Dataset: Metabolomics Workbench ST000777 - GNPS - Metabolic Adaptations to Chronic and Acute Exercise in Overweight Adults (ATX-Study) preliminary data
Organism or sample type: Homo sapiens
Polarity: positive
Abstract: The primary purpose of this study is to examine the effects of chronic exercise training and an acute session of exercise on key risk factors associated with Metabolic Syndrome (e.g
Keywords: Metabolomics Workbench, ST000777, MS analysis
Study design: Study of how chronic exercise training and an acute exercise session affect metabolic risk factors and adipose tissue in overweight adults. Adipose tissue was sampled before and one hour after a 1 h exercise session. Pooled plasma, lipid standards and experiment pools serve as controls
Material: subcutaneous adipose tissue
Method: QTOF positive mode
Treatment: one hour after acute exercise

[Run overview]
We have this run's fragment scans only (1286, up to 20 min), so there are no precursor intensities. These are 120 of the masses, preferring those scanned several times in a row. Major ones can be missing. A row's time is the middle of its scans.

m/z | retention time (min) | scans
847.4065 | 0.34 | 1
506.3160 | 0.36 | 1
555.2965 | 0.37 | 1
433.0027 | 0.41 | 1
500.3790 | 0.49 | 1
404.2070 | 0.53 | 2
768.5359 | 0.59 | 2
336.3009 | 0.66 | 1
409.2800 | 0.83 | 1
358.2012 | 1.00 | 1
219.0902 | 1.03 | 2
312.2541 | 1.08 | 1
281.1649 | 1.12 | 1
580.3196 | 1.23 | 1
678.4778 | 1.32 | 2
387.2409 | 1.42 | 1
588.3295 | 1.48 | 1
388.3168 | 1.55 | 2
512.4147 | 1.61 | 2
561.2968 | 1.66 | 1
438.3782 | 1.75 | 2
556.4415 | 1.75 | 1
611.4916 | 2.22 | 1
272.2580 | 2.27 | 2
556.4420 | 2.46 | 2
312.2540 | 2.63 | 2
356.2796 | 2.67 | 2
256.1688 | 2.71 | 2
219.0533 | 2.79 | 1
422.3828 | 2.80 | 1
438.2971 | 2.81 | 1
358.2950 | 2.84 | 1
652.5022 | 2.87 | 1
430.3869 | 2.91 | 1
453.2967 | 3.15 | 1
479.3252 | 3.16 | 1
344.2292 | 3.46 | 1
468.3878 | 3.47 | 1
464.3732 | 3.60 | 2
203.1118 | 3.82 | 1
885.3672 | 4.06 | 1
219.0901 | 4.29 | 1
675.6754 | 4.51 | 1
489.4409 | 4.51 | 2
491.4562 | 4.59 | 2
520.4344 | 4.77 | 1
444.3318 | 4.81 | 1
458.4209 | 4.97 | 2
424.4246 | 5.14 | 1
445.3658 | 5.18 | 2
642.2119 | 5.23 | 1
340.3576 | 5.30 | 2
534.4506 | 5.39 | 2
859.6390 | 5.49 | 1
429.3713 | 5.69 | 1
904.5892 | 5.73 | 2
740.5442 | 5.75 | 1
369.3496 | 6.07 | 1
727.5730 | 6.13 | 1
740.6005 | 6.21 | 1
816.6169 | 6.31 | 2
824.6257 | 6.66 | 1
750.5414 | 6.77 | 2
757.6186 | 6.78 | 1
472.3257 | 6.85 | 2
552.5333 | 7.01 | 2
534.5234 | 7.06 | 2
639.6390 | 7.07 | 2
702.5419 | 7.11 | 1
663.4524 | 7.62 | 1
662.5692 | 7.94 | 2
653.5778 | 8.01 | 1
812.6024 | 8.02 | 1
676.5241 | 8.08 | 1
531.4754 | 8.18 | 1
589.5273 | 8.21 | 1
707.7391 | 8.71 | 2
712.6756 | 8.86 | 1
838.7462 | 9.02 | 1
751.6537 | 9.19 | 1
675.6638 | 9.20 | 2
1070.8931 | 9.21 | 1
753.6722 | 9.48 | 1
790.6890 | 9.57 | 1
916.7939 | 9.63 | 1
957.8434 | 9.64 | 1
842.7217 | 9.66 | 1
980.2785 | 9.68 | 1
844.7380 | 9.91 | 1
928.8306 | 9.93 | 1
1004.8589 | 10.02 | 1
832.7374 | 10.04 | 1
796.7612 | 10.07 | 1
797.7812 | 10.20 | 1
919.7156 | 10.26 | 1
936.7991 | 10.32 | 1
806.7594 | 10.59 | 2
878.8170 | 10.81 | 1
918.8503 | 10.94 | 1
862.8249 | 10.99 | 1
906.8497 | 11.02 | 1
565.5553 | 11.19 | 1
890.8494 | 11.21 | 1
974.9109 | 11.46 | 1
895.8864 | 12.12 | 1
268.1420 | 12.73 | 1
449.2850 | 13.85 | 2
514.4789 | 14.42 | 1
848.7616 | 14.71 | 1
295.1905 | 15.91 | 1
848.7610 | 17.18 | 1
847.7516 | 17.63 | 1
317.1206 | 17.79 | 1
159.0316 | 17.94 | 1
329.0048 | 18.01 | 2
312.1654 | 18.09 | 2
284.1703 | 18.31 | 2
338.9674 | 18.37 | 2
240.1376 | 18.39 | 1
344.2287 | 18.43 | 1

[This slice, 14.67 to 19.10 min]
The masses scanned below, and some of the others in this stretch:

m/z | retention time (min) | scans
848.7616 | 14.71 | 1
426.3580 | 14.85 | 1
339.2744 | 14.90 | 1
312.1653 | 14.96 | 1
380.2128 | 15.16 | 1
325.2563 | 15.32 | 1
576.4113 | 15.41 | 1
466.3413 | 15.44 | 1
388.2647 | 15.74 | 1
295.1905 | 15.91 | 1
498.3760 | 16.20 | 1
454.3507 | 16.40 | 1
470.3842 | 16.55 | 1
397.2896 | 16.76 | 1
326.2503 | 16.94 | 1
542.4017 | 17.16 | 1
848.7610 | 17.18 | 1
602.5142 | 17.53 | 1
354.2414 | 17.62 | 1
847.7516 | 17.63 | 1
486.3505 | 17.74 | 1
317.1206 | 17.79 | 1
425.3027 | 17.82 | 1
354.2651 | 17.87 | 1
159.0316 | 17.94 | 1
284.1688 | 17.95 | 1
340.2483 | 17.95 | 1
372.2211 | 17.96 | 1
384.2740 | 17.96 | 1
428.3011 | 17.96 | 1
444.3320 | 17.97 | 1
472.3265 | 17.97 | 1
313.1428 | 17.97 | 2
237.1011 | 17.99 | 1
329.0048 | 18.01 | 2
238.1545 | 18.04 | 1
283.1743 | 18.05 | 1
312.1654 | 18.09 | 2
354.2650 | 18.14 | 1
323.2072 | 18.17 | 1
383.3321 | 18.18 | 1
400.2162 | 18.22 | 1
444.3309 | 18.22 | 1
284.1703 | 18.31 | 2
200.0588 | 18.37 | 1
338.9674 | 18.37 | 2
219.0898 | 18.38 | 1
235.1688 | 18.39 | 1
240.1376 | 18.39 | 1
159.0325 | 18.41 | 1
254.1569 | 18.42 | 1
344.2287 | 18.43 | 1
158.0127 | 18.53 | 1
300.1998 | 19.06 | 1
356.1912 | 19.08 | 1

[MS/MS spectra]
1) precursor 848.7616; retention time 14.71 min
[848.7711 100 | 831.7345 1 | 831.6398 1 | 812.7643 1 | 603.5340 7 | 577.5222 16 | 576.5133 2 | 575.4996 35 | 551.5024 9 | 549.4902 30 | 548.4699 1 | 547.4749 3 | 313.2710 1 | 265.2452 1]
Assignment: Ion formula C53H102NO6+; adduct and structure open.
Peak formulas, by exact mass: 547.4749 C35H63O4+; 549.4902 C35H65O4+; 551.5024 C35H67O4+; 577.5222 C37H69O4+; 603.5340 C39H71O4+; 848.7711 precursor

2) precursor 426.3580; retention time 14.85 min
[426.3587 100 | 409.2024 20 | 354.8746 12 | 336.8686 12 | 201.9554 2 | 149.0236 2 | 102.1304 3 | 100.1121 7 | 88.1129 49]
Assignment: Low-mass fragments fit 100.1121 C6H14N+, 88.1129 C5H14N+. Formula: undetermined. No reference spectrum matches.

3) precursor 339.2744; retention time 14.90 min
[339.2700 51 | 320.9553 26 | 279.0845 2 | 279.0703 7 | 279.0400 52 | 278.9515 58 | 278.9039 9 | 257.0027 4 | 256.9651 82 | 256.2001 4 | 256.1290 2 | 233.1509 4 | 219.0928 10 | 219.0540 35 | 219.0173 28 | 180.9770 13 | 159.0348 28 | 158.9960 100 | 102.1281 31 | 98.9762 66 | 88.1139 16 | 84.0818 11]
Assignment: Low-mass fragments fit 102.1281 C6H16N+, 84.0818 C5H10N+. Formula: undetermined. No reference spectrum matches.

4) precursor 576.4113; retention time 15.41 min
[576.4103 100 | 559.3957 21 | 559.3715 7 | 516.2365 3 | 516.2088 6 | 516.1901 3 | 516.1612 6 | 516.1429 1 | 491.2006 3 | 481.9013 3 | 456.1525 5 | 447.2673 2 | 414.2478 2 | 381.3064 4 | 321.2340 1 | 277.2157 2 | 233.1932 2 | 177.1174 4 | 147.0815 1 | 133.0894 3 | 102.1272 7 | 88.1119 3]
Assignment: Low-mass fragments fit 102.1272 C6H16N+, 88.1119 C5H14N+. Formula: undetermined. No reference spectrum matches.

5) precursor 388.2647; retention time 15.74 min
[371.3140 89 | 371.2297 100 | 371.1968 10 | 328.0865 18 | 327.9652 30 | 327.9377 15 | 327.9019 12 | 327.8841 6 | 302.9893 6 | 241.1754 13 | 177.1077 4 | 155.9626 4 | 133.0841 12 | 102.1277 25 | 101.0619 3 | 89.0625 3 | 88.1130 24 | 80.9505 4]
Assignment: Low-mass fragments fit 102.1277 C6H16N+, 88.1130 C5H14N+. Formula: undetermined. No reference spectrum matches.

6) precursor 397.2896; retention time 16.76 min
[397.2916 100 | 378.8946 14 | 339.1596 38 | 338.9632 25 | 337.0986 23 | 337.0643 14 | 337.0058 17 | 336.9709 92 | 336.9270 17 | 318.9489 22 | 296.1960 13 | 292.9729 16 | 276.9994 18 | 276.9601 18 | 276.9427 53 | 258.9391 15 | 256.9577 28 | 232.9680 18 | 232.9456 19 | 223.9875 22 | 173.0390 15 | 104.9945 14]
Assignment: Formula: undetermined. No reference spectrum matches.

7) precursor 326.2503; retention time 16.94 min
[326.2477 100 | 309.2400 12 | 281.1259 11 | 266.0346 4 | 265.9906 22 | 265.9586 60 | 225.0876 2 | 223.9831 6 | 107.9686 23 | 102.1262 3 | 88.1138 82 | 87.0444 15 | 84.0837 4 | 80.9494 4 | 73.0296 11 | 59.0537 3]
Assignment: Low-mass fragments fit 87.0444 C4H7O2+, 73.0296 C3H5O2+. Formula: undetermined. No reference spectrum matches.

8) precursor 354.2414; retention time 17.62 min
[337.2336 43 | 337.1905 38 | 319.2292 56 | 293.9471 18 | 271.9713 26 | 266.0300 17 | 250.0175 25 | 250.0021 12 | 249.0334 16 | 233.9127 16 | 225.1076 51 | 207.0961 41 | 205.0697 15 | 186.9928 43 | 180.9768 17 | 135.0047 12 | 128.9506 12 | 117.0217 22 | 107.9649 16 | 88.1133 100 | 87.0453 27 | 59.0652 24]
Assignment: Low-mass fragments fit 88.1133 C5H14N+, 87.0453 C4H7O2+. Formula: undetermined. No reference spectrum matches.

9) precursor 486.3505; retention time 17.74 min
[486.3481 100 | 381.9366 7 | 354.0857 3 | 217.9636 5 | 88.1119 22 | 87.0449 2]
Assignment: Low-mass fragments fit 88.1119 C5H14N+, 87.0449 C4H7O2+. Formula: undetermined. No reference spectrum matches.

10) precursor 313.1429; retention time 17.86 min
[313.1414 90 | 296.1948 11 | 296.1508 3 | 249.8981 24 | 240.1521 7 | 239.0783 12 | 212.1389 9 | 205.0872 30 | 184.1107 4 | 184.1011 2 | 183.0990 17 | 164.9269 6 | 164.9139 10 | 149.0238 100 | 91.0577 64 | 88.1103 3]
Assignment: Tentatively Benzyl butyl phthalate, CCCCOC(=O)c1ccccc1C(=O)OCc1ccccc1 or a related isomer (C19H20O4, [M+H]+). A better scan would help confirm this.
Peak formulas, by exact mass: 149.0238 C8H5O3+; 205.0872 C12H13O3+; 313.1414 precursor

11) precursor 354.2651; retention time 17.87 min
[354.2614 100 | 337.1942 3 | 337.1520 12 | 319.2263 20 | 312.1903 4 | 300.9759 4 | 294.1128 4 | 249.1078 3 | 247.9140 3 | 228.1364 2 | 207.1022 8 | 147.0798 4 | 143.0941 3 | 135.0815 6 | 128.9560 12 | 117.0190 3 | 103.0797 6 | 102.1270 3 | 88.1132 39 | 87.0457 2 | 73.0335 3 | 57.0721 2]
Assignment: Low-mass fragments fit 135.0815 C9H11O+, 102.1270 C6H16N+, 88.1132 C5H14N+. Formula: undetermined. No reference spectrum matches.

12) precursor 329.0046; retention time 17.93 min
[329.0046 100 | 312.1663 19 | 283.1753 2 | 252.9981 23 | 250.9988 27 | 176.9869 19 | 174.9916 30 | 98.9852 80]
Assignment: Tentative formulas, best first: C6H11N4O8P2+, score 0.12. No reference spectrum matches.

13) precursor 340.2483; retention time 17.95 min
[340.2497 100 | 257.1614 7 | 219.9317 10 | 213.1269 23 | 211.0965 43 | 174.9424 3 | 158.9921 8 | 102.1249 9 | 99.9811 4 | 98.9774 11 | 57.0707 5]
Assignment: Ion formula probably C19H34NO4+.

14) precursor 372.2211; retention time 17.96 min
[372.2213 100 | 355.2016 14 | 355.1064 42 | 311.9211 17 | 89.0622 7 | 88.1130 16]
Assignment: Ion formula probably C15H34NO9+. A better scan would help confirm this.

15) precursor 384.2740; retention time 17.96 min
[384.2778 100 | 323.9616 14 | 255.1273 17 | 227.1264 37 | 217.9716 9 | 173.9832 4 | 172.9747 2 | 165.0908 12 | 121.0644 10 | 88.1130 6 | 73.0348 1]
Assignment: Ion formula probably C21H38NO5+.

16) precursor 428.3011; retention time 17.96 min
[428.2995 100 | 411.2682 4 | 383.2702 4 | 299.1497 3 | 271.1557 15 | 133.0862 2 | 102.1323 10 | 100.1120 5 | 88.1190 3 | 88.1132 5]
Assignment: Low-mass fragments fit 100.1120 C6H14N+, 88.1132 C5H14N+. Formula: undetermined. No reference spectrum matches.

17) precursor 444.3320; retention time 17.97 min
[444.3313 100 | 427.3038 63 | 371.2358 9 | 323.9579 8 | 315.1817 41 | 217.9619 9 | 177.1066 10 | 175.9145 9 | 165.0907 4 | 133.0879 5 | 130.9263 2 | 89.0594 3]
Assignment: Tentatively CC(C)(C)CC(C)(C)c1ccc(OCCOCCOCCOCCOCCO)cc1 or a related isomer (C24H42O6, [M+NH4]+).
Peak formulas, by exact mass: 165.0907 C10H13O2+; 315.1817 C16H27O6+; 427.3038 C24H43O6+; 444.3313 precursor
Chance of each structure for C24H42O6 [M+NH4]+: CC(C)(C)CC(C)(C)c1ccc(OCCOCCOCCOCCOCCO)cc1 (0.43); not listed (0.57)

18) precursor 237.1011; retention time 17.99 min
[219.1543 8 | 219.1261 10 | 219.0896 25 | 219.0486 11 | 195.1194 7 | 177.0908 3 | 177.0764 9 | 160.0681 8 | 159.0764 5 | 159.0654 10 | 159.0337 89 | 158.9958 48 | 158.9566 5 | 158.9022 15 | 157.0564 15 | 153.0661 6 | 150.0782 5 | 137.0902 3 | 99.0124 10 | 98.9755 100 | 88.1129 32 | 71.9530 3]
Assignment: Reads as metal adduct ion.

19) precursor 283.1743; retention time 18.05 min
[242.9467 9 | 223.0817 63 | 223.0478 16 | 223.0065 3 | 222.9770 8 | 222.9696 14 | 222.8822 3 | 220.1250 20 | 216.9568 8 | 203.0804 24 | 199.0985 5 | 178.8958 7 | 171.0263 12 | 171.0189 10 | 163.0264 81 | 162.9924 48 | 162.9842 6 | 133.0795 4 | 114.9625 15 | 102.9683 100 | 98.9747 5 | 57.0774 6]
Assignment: Ion formula probably C12H27O7+. The call may need more than this one scan. Much of the strong signal is not assigned to this ion.

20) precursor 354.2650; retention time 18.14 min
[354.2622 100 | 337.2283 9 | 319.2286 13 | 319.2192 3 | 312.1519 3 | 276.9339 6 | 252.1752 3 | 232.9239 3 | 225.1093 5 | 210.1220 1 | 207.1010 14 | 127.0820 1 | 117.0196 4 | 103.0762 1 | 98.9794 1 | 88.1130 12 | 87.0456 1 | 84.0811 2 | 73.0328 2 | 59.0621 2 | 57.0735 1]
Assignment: Precursor loses H2O + NH3 to 319.2286. Low-mass fragments fit 88.1130 C5H14N+, 84.0811 C5H10N+. Tentative formulas, best first: C20H36NO4+, score 0.14. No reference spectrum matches.

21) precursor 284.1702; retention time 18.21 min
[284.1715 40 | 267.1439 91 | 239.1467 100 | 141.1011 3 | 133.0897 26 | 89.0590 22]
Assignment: Ion formula C11H26NO7+; adduct and structure open.
Peak formulas, by exact mass: 89.0590 C4H9O2+; 267.1439 C11H23O7+; 284.1715 precursor

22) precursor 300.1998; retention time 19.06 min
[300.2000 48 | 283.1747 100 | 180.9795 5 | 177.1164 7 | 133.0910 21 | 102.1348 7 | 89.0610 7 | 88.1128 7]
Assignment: Likely Hexaethylene glycol, OCCOCCOCCOCCOCCOCCO or a close isomer (C12H26O7, [M+NH4]+). Likely class: Organooxygen compounds.
Peak formulas, by exact mass: 89.0610 C4H9O2+; 283.1747 C12H27O7+; 300.2000 precursor
Chance of each structure for C12H26O7 [M+NH4]+: Hexaethylene glycol, OCCOCCOCCOCCOCCOCCO (0.47); not listed (0.53)

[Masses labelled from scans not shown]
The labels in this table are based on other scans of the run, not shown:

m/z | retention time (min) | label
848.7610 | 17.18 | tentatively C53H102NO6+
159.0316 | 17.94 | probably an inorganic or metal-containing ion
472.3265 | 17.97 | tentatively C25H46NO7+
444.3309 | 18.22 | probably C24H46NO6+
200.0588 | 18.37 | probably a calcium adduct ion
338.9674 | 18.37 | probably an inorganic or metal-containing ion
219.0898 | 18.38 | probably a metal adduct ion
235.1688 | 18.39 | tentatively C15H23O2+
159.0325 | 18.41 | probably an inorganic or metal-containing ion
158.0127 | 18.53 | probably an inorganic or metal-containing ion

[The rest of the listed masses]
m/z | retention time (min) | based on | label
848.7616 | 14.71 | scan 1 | C53H102NO6+
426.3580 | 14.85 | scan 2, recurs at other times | unknown (perhaps background, or a peak's tail)
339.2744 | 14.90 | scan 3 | unknown
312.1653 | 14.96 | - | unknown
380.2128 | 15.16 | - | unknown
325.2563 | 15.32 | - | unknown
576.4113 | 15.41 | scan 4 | unknown
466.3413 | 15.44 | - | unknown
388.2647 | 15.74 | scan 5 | unknown
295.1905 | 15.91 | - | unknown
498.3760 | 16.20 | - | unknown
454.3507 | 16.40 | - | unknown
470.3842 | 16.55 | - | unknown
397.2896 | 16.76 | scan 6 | unknown
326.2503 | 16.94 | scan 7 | unknown
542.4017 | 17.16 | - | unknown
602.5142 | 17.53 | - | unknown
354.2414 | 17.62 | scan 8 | unknown
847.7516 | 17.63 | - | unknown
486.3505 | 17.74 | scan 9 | unknown
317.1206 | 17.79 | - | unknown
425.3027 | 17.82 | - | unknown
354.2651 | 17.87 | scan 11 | unknown
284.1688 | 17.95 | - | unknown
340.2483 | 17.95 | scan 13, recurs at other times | tentatively C19H34NO4+ (perhaps background, or a peak's tail)
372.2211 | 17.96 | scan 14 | tentatively C15H34NO9+
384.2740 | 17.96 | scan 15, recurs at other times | tentatively C21H38NO5+ (perhaps background, or a peak's tail)
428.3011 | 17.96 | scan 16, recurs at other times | unknown (perhaps background, or a peak's tail)
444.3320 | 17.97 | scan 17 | tentatively CC(C)(C)CC(C)(C)c1ccc(OCCOCCOCCOCCOCCO)cc1 or an isomer, C24H42O6 [M+NH4]+, usually a lab contaminant
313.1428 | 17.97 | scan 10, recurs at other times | tentatively Benzyl butyl phthalate or an isomer, C19H20O4 [M+H]+, usually a lab contaminant (perhaps background, or a peak's tail)
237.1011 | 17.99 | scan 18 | probably a metal adduct ion
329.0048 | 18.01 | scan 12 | unknown
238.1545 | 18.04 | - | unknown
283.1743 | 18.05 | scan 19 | tentatively C12H27O7+ (the spectrum may be mixed)
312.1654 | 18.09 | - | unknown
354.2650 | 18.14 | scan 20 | unknown
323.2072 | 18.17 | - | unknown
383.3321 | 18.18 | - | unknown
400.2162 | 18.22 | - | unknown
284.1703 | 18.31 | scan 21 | C11H26NO7+
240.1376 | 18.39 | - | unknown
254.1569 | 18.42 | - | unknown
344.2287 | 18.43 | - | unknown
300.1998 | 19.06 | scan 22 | likely Hexaethylene glycol or an isomer, C12H26O7 [M+NH4]+, usually a lab contaminant
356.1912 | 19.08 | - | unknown